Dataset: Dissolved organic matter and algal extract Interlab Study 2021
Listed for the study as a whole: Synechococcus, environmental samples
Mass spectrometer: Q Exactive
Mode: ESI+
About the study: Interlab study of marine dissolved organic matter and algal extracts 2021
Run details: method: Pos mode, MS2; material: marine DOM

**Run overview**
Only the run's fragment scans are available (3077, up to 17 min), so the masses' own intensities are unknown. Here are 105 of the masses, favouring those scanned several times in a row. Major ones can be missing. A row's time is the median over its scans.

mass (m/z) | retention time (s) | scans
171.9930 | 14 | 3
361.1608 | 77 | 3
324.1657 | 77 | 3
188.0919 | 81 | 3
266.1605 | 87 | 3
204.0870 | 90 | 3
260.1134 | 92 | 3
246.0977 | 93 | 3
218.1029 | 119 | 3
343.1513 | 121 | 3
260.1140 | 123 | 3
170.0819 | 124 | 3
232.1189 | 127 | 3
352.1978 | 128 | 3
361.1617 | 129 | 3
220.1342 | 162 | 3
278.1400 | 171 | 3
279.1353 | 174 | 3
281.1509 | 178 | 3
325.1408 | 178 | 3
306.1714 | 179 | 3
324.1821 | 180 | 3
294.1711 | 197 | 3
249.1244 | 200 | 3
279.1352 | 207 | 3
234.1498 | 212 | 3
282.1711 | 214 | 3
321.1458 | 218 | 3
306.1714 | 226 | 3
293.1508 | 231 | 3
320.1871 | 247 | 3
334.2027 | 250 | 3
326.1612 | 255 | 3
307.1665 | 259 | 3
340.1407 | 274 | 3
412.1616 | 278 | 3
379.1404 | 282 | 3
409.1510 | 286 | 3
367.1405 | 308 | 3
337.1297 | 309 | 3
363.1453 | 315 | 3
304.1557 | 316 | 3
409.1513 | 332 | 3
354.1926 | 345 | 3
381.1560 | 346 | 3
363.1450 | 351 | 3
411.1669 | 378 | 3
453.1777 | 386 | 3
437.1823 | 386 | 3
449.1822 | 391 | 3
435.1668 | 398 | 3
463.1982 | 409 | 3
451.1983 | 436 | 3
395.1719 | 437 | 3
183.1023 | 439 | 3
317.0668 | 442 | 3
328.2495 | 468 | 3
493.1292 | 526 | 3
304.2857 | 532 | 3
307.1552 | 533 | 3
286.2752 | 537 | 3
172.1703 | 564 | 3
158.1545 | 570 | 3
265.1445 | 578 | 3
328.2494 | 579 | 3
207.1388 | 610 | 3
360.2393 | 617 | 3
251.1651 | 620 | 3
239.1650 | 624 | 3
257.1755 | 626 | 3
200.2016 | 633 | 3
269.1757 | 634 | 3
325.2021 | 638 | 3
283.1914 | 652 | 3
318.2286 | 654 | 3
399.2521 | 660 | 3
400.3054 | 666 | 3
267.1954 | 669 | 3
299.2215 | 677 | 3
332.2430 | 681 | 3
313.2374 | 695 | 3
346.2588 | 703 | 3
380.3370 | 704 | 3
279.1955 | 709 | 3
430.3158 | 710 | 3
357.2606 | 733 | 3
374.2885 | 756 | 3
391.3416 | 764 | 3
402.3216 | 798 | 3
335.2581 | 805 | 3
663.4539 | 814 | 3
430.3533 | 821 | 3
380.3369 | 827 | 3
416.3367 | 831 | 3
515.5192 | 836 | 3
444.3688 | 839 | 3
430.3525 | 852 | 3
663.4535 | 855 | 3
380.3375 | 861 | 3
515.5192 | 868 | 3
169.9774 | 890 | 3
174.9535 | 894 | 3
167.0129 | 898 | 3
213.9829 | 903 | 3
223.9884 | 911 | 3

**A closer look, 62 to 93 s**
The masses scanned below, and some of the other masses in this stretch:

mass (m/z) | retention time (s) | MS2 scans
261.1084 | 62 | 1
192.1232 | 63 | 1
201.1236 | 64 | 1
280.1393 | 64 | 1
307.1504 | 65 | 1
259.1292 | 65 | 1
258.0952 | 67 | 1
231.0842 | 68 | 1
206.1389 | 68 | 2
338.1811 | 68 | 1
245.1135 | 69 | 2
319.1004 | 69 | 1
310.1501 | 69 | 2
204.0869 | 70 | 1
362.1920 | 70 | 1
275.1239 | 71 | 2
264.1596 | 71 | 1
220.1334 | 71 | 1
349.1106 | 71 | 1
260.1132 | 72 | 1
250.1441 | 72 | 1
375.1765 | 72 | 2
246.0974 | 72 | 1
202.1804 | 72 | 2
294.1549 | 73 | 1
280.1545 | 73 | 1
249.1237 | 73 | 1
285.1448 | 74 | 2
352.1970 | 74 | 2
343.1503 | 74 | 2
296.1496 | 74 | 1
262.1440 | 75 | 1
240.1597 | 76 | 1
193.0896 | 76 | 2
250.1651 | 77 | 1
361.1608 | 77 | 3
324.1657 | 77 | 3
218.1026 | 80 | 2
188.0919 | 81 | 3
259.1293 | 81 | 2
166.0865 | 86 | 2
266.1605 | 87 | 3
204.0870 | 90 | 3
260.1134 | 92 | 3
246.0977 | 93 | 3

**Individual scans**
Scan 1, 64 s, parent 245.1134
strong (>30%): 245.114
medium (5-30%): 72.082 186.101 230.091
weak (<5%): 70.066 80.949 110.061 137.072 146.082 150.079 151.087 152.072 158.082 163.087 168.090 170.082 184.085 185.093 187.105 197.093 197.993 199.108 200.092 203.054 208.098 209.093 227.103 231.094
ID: Ion formula C10H17N2O5+; adduct and structure open. Confidence 1.00.
Peak formulas, by exact mass: m/z 245.114 C10H17N2O5+ precursor; m/z 230.091 C9H14N2O5+•; m/z 209.093 C10H13N2O3+ loss of 2 H2O; m/z 199.108 C9H15N2O3+ loss of CH2O2; m/z 197.093 C9H13N2O3+ loss of CH4O2; m/z 170.082 C8H12NO3+ loss of C2H5NO2; m/z 151.087 C8H11N2O+ loss of C2H6O4; m/z 137.072 C7H9N2O+; m/z 72.082 C4H10N+

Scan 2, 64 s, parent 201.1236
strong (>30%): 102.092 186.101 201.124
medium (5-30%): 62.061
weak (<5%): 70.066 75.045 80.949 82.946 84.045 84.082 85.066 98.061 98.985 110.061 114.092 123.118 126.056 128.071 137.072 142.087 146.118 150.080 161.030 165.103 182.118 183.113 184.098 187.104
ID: Ion formula C9H17N2O3+; adduct and structure open. Confidence 1.00.
Peak formulas, by exact mass: m/z 201.124 C9H17N2O3+ precursor; m/z 165.103 C9H13N2O+ loss of 2 H2O; m/z 102.092 C5H12NO+ loss of C4H5NO2; m/z 85.066 C5H9O+; m/z 84.045 C4H6NO+; m/z 75.045 C3H7O2+; m/z 70.066 C4H8N+; m/z 62.061 C2H8NO+

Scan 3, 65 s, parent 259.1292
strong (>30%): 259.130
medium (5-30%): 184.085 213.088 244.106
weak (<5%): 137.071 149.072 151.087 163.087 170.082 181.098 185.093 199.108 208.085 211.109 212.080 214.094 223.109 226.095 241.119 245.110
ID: C11H19N2O5+; most likely C11H18N2O5 as [M+H]+. No structure assigned. Confidence 1.00.
Chance of each structure for C11H18N2O5 [M+H]+: aplysiapalythine C, CN=C1CC(O)(CO)CC(NCC(=O)O)=C1OC: 0.29; COC1=C(NC=C(O)CO)CC(O)(CO)CC1=N (in silico): 0.06; none of these: 0.65
Peak formulas, by exact mass: m/z 259.130 C11H19N2O5+ precursor; m/z 244.106 C10H16N2O5+•; m/z 241.119 C11H17N2O4+ loss of H2O; m/z 223.109 C11H15N2O3+ loss of 2 H2O; m/z 213.088 C9H13N2O4+ loss of C2H6O; m/z 212.080 C9H12N2O4+•; m/z 211.109 C10H15N2O3+ loss of CH4O2; m/z 184.085 C8H12N2O3+•; m/z 170.082 C8H12NO3+ loss of C3H7NO2; m/z 151.087 C8H11N2O+

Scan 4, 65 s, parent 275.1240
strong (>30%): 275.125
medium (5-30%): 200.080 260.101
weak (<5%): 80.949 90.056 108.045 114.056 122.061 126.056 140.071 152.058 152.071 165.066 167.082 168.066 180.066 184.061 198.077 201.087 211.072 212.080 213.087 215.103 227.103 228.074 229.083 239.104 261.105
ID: C11H19N2O6+; most likely C11H18N2O6 as [M+H]+. No structure assigned. Confidence 0.99.
Peak formulas, by exact mass: m/z 275.125 C11H19N2O6+ precursor; m/z 260.101 C10H16N2O6+•; m/z 239.104 C11H15N2O4+ loss of 2 H2O; m/z 229.083 C9H13N2O5+ loss of C2H6O; m/z 227.103 C10H15N2O4+ loss of CH4O2; m/z 215.103 C9H15N2O4+ loss of C2H4O2; m/z 200.080 C8H12N2O4+•; m/z 198.077 C9H12NO4+ loss of C2H7NO2; m/z 184.061 C8H10NO4+ loss of C3H9NO2; m/z 180.066 C9H10NO3+; m/z 167.082 C8H11N2O2+; m/z 152.071 C8H10NO2+; m/z 140.071 C7H10NO2+; m/z 126.056 C6H8NO2+; m/z 114.056 C5H8NO2+; m/z 90.056 C3H8NO2+

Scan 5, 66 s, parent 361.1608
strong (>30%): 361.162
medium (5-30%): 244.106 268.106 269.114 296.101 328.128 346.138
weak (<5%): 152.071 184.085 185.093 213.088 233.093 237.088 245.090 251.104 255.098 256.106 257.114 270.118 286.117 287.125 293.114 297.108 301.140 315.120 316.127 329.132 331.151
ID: C15H25N2O8+; most likely C15H24N2O8 as [M+H]+. No structure assigned. Confidence 0.97. Class: Carboxylic acids and derivatives.
Peak formulas, by exact mass: m/z 361.162 C15H25N2O8+ precursor; m/z 346.138 C14H22N2O8+•; m/z 331.151 C14H23N2O7+ loss of CH2O; m/z 328.128 C14H20N2O7+•; m/z 315.120 C13H19N2O7+ loss of C2H6O; m/z 296.101 C13H16N2O6+•; m/z 293.114 C14H17N2O5+; m/z 287.125 C12H19N2O6+ loss of C3H6O2; m/z 269.114 C12H17N2O5+ loss of C3H8O3; m/z 268.106 C9H18NO8+ loss of C6H7N; m/z 255.098 C11H15N2O5+; m/z 251.104 C12H15N2O4+; m/z 244.106 C10H16N2O5+•; m/z 213.088 C9H13N2O4+; m/z 185.093 C8H13N2O3+; m/z 184.085 C8H12N2O3+•

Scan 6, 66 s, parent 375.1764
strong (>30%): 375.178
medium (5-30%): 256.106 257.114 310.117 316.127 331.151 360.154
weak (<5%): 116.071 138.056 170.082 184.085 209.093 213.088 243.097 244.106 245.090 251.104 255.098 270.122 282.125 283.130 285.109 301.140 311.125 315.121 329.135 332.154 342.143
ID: C16H27N2O8+; most likely C16H26N2O8 as [M+H]+. No structure assigned. Confidence 0.90.
Peak formulas, by exact mass: m/z 375.178 C16H27N2O8+ precursor; m/z 360.154 C15H24N2O8+•; m/z 342.143 C15H22N2O7+•; m/z 331.151 C14H23N2O7+ loss of C2H4O; m/z 329.135 C14H21N2O7+ loss of C2H6O; m/z 315.121 C13H19N2O7+ loss of C3H8O; m/z 310.117 C14H18N2O6+•; m/z 301.140 C13H21N2O6+ loss of C3H6O2; m/z 283.130 C13H19N2O5+ loss of C3H8O3; m/z 256.106 C11H16N2O5+•; m/z 244.106 C10H16N2O5+•; m/z 213.088 C9H13N2O4+; m/z 209.093 C10H13N2O3+; m/z 184.085 C8H12N2O3+•; m/z 170.082 C8H12NO3+; m/z 138.056 C7H8NO2+; m/z 116.071 C5H10NO2+

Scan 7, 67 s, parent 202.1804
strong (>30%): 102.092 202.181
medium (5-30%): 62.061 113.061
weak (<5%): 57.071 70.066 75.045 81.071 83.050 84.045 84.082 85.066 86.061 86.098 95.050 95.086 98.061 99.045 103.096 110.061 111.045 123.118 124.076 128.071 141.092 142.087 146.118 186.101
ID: C11H23NO2, [M+H]+: 4-Hydroxy-1-(2-hydroxyethyl)-2,2,6,6-tetramethylpiperidine or an isomer (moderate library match). CC1(C)CC(O)CC(C)(C)N1CCO.
Peak formulas, by exact mass: m/z 202.181 C11H24NO2+ precursor; m/z 146.118 C7H16NO2+ loss of C4H8; m/z 123.118 C9H15+; m/z 102.092 C5H12NO+; m/z 85.066 C5H9O+; m/z 84.082 C5H10N+; m/z 81.071 C6H9+; m/z 62.061 C2H8NO+

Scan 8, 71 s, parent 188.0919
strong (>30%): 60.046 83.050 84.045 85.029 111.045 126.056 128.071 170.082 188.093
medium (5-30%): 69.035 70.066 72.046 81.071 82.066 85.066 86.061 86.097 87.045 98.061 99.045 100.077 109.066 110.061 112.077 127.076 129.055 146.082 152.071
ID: Ion formula C8H14NO4+; adduct and structure open. Confidence 0.92.
Peak formulas, by exact mass: m/z 188.093 C8H14NO4+ precursor; m/z 170.082 C8H12NO3+ loss of H2O; m/z 152.071 C8H10NO2+ loss of 2 H2O; m/z 146.082 C6H12NO3+ loss of C2H2O; m/z 129.055 C6H9O3+ loss of C2H5NO; m/z 128.071 C6H10NO2+ loss of C2H4O2; m/z 127.076 C7H11O2+ loss of CH3NO2; m/z 126.056 C6H8NO2+ loss of C2H6O2; m/z 112.077 C6H10NO+ loss of C2H4O3; m/z 111.045 C6H7O2+ loss of C2H7NO2; m/z 110.061 C6H8NO+ loss of C2H6O3; m/z 109.066 C7H9O+ loss of CH5NO3; m/z 100.077 C5H10NO+ loss of C3H4O3; m/z 99.045 C5H7O2+ loss of C3H7NO2; m/z 98.061 C5H8NO+ loss of C3H6O3; m/z 87.045 C4H7O2+; m/z 86.097 C5H12N+; m/z 86.061 C4H8NO+; m/z 85.066 C5H9O+; m/z 85.029 C4H5O2+; m/z 84.045 C4H6NO+; m/z 83.050 C5H7O+; m/z 82.066 C5H8N+; m/z 81.071 C6H9+; m/z 72.046 C3H6NO+; m/z 70.066 C4H8N+; m/z 69.035 C4H5O+; m/z 60.046 C2H6NO+

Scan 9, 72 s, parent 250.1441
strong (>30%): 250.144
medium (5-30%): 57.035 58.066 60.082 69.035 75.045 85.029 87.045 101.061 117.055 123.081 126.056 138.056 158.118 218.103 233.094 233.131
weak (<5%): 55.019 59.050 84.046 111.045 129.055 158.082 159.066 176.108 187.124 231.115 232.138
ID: Best ion formula, uncertain: C14H20NO3+. Confidence 0.82.
Peak formulas, by exact mass: m/z 250.144 C14H20NO3+ precursor; m/z 176.108 C11H14NO+ loss of C3H6O2; m/z 158.118 C8H16NO2+ loss of C6H4O; m/z 158.082 C7H12NO3+ loss of C7H8; m/z 138.056 C7H8NO2+; m/z 129.055 C6H9O3+; m/z 126.056 C6H8NO2+; m/z 117.055 C5H9O3+; m/z 111.045 C6H7O2+; m/z 101.061 C5H9O2+; m/z 87.045 C4H7O2+; m/z 85.029 C4H5O2+; m/z 84.046 C4H6NO+; m/z 75.045 C3H7O2+; m/z 69.035 C4H5O+; m/z 60.082 C3H10N+; m/z 59.050 C3H7O+; m/z 58.066 C3H8N+; m/z 57.035 C3H5O+; m/z 55.019 C3H3O+

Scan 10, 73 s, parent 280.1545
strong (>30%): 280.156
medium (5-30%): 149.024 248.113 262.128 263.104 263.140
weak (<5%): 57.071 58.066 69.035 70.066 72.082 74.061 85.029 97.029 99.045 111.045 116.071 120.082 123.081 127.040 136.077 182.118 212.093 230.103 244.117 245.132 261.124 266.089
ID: Precursor loses C5H8 to 212.093. Low-mass fragments fit 120.082 C8H10N+, 116.071 C5H10NO2+, 99.045 C5H7O2+, 97.029 C5H5O2+, 85.029 C4H5O2+, 74.061 C3H8NO+, 72.082 C4H10N+, 70.066 C4H8N+, 69.035 C4H5O+, 58.066 C3H8N+, 57.071 C4H9+. Commonly read as 120.082 (phenylalanine immonium), 70.066 (proline immonium), though other structures fit. No confident formula. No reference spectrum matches.

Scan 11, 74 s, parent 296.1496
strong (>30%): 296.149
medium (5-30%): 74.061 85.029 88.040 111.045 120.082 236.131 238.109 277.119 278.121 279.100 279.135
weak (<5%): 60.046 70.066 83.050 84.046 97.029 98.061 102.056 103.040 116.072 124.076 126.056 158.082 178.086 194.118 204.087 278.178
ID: Low-mass fragments fit 120.082 C8H10N+, 116.072 C5H10NO2+, 111.045 C6H7O2+, 103.040 C4H7O3+, 102.056 C4H8NO2+, 98.061 C5H8NO+, 97.029 C5H5O2+, 88.040 C3H6NO2+, 85.029 C4H5O2+, 84.046 C4H6NO+, 83.050 C5H7O+, 74.061 C3H8NO+, 70.066 C4H8N+, 60.046 C2H6NO+. Commonly read as 120.082 (phenylalanine immonium), 84.046 (glutamate or glutamine fragment), 70.066 (proline immonium), though other structures fit. No confident formula. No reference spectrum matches.

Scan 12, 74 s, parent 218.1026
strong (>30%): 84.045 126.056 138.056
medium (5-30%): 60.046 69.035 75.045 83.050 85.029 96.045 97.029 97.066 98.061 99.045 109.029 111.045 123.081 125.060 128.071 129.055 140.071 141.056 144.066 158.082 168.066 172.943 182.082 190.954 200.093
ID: Ion formula C9H16NO5+; adduct and structure open. Confidence 1.00.
Peak formulas, by exact mass: m/z 200.093 C9H14NO4+ loss of H2O; m/z 182.082 C9H12NO3+ loss of 2 H2O; m/z 168.066 C8H10NO3+; m/z 158.082 C7H12NO3+ loss of C2H4O2; m/z 144.066 C6H10NO3+ loss of C3H6O2; m/z 141.056 C7H9O3+ loss of C2H7NO2; m/z 140.071 C7H10NO2+ loss of C2H6O3; m/z 138.056 C7H8NO2+; m/z 129.055 C6H9O3+ loss of C3H7NO2; m/z 128.071 C6H10NO2+ loss of C3H6O3; m/z 126.056 C6H8NO2+ loss of C3H8O3; m/z 125.060 C7H9O2+ loss of C2H7NO3; m/z 111.045 C6H7O2+; m/z 109.029 C6H5O2+; m/z 99.045 C5H7O2+; m/z 98.061 C5H8NO+; m/z 97.066 C6H9O+; m/z 97.029 C5H5O2+; m/z 96.045 C5H6NO+; m/z 85.029 C4H5O2+; m/z 84.045 C4H6NO+; m/z 83.050 C5H7O+; m/z 75.045 C3H7O2+; m/z 69.035 C4H5O+; m/z 60.046 C2H6NO+

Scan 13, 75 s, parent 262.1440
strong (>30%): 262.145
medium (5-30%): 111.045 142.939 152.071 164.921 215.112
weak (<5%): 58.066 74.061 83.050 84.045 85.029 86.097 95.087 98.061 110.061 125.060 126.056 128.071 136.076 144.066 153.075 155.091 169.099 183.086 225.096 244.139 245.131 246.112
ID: Low-mass fragments fit 144.066 C6H10NO3+, 111.045 C6H7O2+, 98.061 C5H8NO+, 95.087 C7H11+, 86.097 C5H12N+, 85.029 C4H5O2+, 84.045 C4H6NO+, 83.050 C5H7O+, 74.061 C3H8NO+, 58.066 C3H8N+. Commonly read as 86.097 (leucine or isoleucine immonium), 84.045 (glutamate or glutamine fragment), though other structures fit. No confident formula. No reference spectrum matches.

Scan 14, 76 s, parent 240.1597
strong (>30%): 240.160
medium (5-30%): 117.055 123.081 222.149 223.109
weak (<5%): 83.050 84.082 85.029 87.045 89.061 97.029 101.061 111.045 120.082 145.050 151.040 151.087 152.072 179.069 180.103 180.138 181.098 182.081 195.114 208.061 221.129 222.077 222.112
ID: Best ion formula, uncertain: C13H22NO3+. This spectrum alone may not be enough to confirm it. Confidence 0.53.
Peak formulas, by exact mass: m/z 240.160 C13H22NO3+ precursor; m/z 180.103 C10H14NO2+ loss of C3H8O; m/z 152.072 C8H10NO2+ loss of C5H12O; m/z 120.082 C8H10N+; m/z 117.055 C5H9O3+; m/z 111.045 C6H7O2+; m/z 101.061 C5H9O2+; m/z 97.029 C5H5O2+; m/z 87.045 C4H7O2+; m/z 85.029 C4H5O2+; m/z 84.082 C5H10N+; m/z 83.050 C5H7O+

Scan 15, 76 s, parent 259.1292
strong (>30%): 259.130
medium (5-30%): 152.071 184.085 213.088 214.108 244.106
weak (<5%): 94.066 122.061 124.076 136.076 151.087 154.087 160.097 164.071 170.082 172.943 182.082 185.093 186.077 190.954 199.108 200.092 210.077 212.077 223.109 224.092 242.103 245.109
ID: C11H19N2O5+; most likely C11H18N2O5 as [M+H]+. No structure assigned. Confidence 0.91. Class: Carboxylic acids and derivatives.
Peak formulas, by exact mass: m/z 259.130 C11H19N2O5+ precursor; m/z 244.106 C10H16N2O5+•; m/z 224.092 C11H14NO4+ loss of H2O + NH3; m/z 223.109 C11H15N2O3+ loss of 2 H2O; m/z 214.108 C10H16NO4+ loss of CH3NO; m/z 213.088 C9H13N2O4+ loss of C2H6O; m/z 210.077 C10H12NO4+; m/z 200.092 C9H14NO4+ loss of C2H5NO; m/z 199.108 C9H15N2O3+ loss of C2H4O2; m/z 186.077 C8H12NO4+ loss of C3H7NO; m/z 185.093 C8H13N2O3+ loss of C3H6O2; m/z 184.085 C8H12N2O3+•; m/z 182.082 C9H12NO3+ loss of C2H7NO2; m/z 170.082 C8H12NO3+ loss of C3H7NO2; m/z 164.071 C9H10NO2+; m/z 160.097 C7H14NO3+ loss of C4H5NO2; m/z 154.087 C8H12NO2+; m/z 152.071 C8H10NO2+; m/z 151.087 C8H11N2O+; m/z 136.076 C8H10NO+; m/z 124.076 C7H10NO+; m/z 122.061 C7H8NO+; m/z 94.066 C6H8N+

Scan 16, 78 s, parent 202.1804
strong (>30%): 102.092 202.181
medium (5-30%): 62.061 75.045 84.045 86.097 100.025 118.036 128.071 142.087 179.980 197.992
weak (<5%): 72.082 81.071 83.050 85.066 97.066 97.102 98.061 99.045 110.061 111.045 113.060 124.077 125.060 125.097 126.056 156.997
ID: Ion formula C11H24NO2+; adduct and structure open. Confidence 0.94.
Chance of each structure for C11H23NO2 [M+H]+: 4-Hydroxy-1-(2-hydroxyethyl)-2,2,6,6-tetramethylpiperidine, CC1(C)CC(O)CC(C)(C)N1CCO: 0.13; none of these: 0.87
Peak formulas, by exact mass: m/z 202.181 C11H24NO2+ precursor; m/z 125.097 C8H13O+; m/z 102.092 C5H12NO+; m/z 99.045 C5H7O2+; m/z 98.061 C5H8NO+; m/z 97.102 C7H13+; m/z 97.066 C6H9O+; m/z 86.097 C5H12N+; m/z 85.066 C5H9O+; m/z 84.045 C4H6NO+; m/z 83.050 C5H7O+; m/z 81.071 C6H9+; m/z 75.045 C3H7O2+; m/z 72.082 C4H10N+; m/z 62.061 C2H8NO+

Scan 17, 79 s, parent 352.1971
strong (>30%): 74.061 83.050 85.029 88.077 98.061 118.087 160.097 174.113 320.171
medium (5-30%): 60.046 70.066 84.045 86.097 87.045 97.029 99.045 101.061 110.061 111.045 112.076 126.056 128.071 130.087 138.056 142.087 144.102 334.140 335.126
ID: C15H30NO8+; most likely C15H29NO8 as [M+H]+. No structure assigned. Confidence 0.95.
Peak formulas, by exact mass: m/z 320.171 C14H26NO7+ loss of CH4O; m/z 174.113 C8H16NO3+; m/z 160.097 C7H14NO3+; m/z 144.102 C7H14NO2+; m/z 142.087 C7H12NO2+; m/z 138.056 C7H8NO2+; m/z 130.087 C6H12NO2+; m/z 128.071 C6H10NO2+; m/z 126.056 C6H8NO2+; m/z 118.087 C5H12NO2+; m/z 112.076 C6H10NO+; m/z 111.045 C6H7O2+; m/z 110.061 C6H8NO+; m/z 101.061 C5H9O2+; m/z 99.045 C5H7O2+; m/z 98.061 C5H8NO+; m/z 97.029 C5H5O2+; m/z 88.077 C4H10NO+; m/z 87.045 C4H7O2+; m/z 86.097 C5H12N+; m/z 85.029 C4H5O2+; m/z 84.045 C4H6NO+; m/z 83.050 C5H7O+; m/z 74.061 C3H8NO+; m/z 70.066 C4H8N+; m/z 60.046 C2H6NO+

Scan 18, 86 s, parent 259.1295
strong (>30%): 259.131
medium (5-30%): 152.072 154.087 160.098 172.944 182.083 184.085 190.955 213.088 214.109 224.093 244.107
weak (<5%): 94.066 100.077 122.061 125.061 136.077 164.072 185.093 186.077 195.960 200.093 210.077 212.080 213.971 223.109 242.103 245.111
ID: C11H19N2O5+; most likely C11H18N2O5 as [M+H]+. No structure assigned. Confidence 0.91.
Peak formulas, by exact mass: m/z 259.131 C11H19N2O5+ precursor; m/z 244.107 C10H16N2O5+•; m/z 242.103 C11H16NO5+ loss of NH3; m/z 224.093 C11H14NO4+ loss of H2O + NH3; m/z 223.109 C11H15N2O3+ loss of 2 H2O; m/z 214.109 C10H16NO4+ loss of CH3NO; m/z 213.088 C9H13N2O4+ loss of C2H6O; m/z 210.077 C10H12NO4+; m/z 200.093 C9H14NO4+ loss of C2H5NO; m/z 186.077 C8H12NO4+ loss of C3H7NO; m/z 185.093 C8H13N2O3+ loss of C3H6O2; m/z 184.085 C8H12N2O3+•; m/z 182.083 C9H12NO3+ loss of C2H7NO2; m/z 164.072 C9H10NO2+; m/z 160.098 C7H14NO3+ loss of C4H5NO2; m/z 154.087 C8H12NO2+; m/z 152.072 C8H10NO2+; m/z 136.077 C8H10NO+; m/z 125.061 C7H9O2+; m/z 122.061 C7H8NO+; m/z 100.077 C5H10NO+; m/z 94.066 C6H8N+

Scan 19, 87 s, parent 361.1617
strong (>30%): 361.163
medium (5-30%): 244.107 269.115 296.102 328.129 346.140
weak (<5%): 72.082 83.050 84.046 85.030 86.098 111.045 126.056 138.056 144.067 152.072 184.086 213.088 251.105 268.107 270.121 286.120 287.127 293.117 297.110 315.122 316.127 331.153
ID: C15H25N2O8+; most likely C15H24N2O8 as [M+H]+. No structure assigned. Confidence 0.95.
Peak formulas, by exact mass: m/z 361.163 C15H25N2O8+ precursor; m/z 346.140 C14H22N2O8+•; m/z 331.153 C14H23N2O7+ loss of CH2O; m/z 328.129 C14H20N2O7+•; m/z 315.122 C13H19N2O7+ loss of C2H6O; m/z 297.110 C13H17N2O6+; m/z 296.102 C13H16N2O6+•; m/z 293.117 C14H17N2O5+; m/z 287.127 C12H19N2O6+ loss of C3H6O2; m/z 269.115 C12H17N2O5+ loss of C3H8O3; m/z 268.107 C12H16N2O5+•; m/z 251.105 C12H15N2O4+; m/z 244.107 C10H16N2O5+•; m/z 213.088 C9H13N2O4+; m/z 184.086 C8H12N2O3+•; m/z 152.072 C8H10NO2+; m/z 144.067 C6H10NO3+; m/z 138.056 C7H8NO2+; m/z 126.056 C6H8NO2+; m/z 111.045 C6H7O2+; m/z 86.098 C5H12N+; m/z 85.030 C4H5O2+; m/z 84.046 C4H6NO+; m/z 83.050 C5H7O+; m/z 72.082 C4H10N+

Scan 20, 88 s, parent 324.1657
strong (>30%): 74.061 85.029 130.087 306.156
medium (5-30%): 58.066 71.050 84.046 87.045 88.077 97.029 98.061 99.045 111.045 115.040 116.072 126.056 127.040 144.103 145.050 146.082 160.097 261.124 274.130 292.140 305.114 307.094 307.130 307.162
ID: C13H26NO8+; most likely C13H25NO8 as [M+H]+. No structure assigned. Confidence 0.96.
Peak formulas, by exact mass: m/z 306.156 C13H24NO7+ loss of H2O; m/z 274.130 C12H20NO6+; m/z 160.097 C7H14NO3+; m/z 146.082 C6H12NO3+; m/z 145.050 C6H9O4+; m/z 144.103 C7H14NO2+; m/z 130.087 C6H12NO2+; m/z 127.040 C6H7O3+; m/z 126.056 C6H8NO2+; m/z 116.072 C5H10NO2+; m/z 115.040 C5H7O3+; m/z 111.045 C6H7O2+; m/z 99.045 C5H7O2+; m/z 98.061 C5H8NO+; m/z 97.029 C5H5O2+; m/z 88.077 C4H10NO+; m/z 87.045 C4H7O2+; m/z 85.029 C4H5O2+; m/z 84.046 C4H6NO+; m/z 74.061 C3H8NO+; m/z 71.050 C4H7O+; m/z 58.066 C3H8N+

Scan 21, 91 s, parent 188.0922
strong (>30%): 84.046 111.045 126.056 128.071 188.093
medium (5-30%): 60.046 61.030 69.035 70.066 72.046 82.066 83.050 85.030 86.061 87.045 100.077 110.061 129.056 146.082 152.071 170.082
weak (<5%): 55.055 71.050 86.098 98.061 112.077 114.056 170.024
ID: Ion formula C8H14NO4+; adduct and structure open. Confidence 1.00. Class: Organooxygen compounds.
Peak formulas, by exact mass: m/z 188.093 C8H14NO4+ precursor; m/z 170.082 C8H12NO3+ loss of H2O; m/z 152.071 C8H10NO2+ loss of 2 H2O; m/z 146.082 C6H12NO3+ loss of C2H2O; m/z 129.056 C6H9O3+ loss of C2H5NO; m/z 128.071 C6H10NO2+ loss of C2H4O2; m/z 126.056 C6H8NO2+ loss of C2H6O2; m/z 114.056 C5H8NO2+ loss of C3H6O2; m/z 111.045 C6H7O2+ loss of C2H7NO2; m/z 110.061 C6H8NO+ loss of C2H6O3; m/z 100.077 C5H10NO+ loss of C3H4O3; m/z 98.061 C5H8NO+ loss of C3H6O3; m/z 87.045 C4H7O2+; m/z 86.098 C5H12N+; m/z 86.061 C4H8NO+; m/z 85.030 C4H5O2+; m/z 84.046 C4H6NO+; m/z 83.050 C5H7O+; m/z 82.066 C5H8N+; m/z 72.046 C3H6NO+; m/z 70.066 C4H8N+; m/z 69.035 C4H5O+; m/z 61.030 C2H5O2+; m/z 60.046 C2H6NO+

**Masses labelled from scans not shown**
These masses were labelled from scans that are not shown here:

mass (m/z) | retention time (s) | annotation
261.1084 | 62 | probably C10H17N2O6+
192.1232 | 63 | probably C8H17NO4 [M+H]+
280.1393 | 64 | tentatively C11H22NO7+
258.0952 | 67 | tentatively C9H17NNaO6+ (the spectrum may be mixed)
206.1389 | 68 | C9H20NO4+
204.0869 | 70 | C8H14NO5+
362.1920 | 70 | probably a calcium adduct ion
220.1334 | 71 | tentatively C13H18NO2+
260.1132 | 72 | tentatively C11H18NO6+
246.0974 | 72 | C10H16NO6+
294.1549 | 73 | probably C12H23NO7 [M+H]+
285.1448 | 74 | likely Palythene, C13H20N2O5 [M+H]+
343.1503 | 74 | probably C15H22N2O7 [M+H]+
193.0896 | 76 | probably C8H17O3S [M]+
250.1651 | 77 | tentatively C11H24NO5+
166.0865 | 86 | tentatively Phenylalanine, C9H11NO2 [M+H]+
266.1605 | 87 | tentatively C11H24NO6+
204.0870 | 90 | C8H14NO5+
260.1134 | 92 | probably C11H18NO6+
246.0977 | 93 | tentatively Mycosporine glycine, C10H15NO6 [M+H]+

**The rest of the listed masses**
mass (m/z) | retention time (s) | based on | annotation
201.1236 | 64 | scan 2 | C9H17N2O3+
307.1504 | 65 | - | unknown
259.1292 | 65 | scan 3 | probably C11H18N2O5 [M+H]+
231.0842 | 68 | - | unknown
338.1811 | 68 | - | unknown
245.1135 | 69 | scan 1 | C10H17N2O5+
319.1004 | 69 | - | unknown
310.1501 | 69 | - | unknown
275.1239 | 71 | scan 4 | probably C11H18N2O6 [M+H]+
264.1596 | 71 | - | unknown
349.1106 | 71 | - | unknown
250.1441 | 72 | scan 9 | tentatively C14H20NO3+
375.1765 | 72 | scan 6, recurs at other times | probably C16H26N2O8 [M+H]+ (perhaps background, or a peak's tail)
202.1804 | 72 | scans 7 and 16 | tentatively 4-Hydroxy-1-(2-hydroxyethyl)-2,2,6,6-tetramethylpiperidine or an isomer, C11H23NO2 [M+H]+, usually a lab contaminant
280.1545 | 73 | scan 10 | unknown
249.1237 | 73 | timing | probably [M+H-2H2O]+ of the molecule that gives 285.1448 (likely Palythene)
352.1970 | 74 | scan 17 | probably C15H29NO8 [M+H]+
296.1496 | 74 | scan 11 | unknown
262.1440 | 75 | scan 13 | unknown
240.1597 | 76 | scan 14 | tentatively C13H22NO3+
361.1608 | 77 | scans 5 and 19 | probably C15H24N2O8 [M+H]+
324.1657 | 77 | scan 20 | probably C13H25NO8 [M+H]+
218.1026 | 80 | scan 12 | C9H16NO5+
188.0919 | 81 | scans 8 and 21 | C8H14NO4+
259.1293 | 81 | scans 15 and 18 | probably C11H18N2O5 [M+H]+

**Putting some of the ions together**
- At 74 s, 2 masses probably come from one molecule, likely Palythene (C13H20N2O5): 285.1448 [M+H]+ and 249.1237 [M+H-2H2O]+.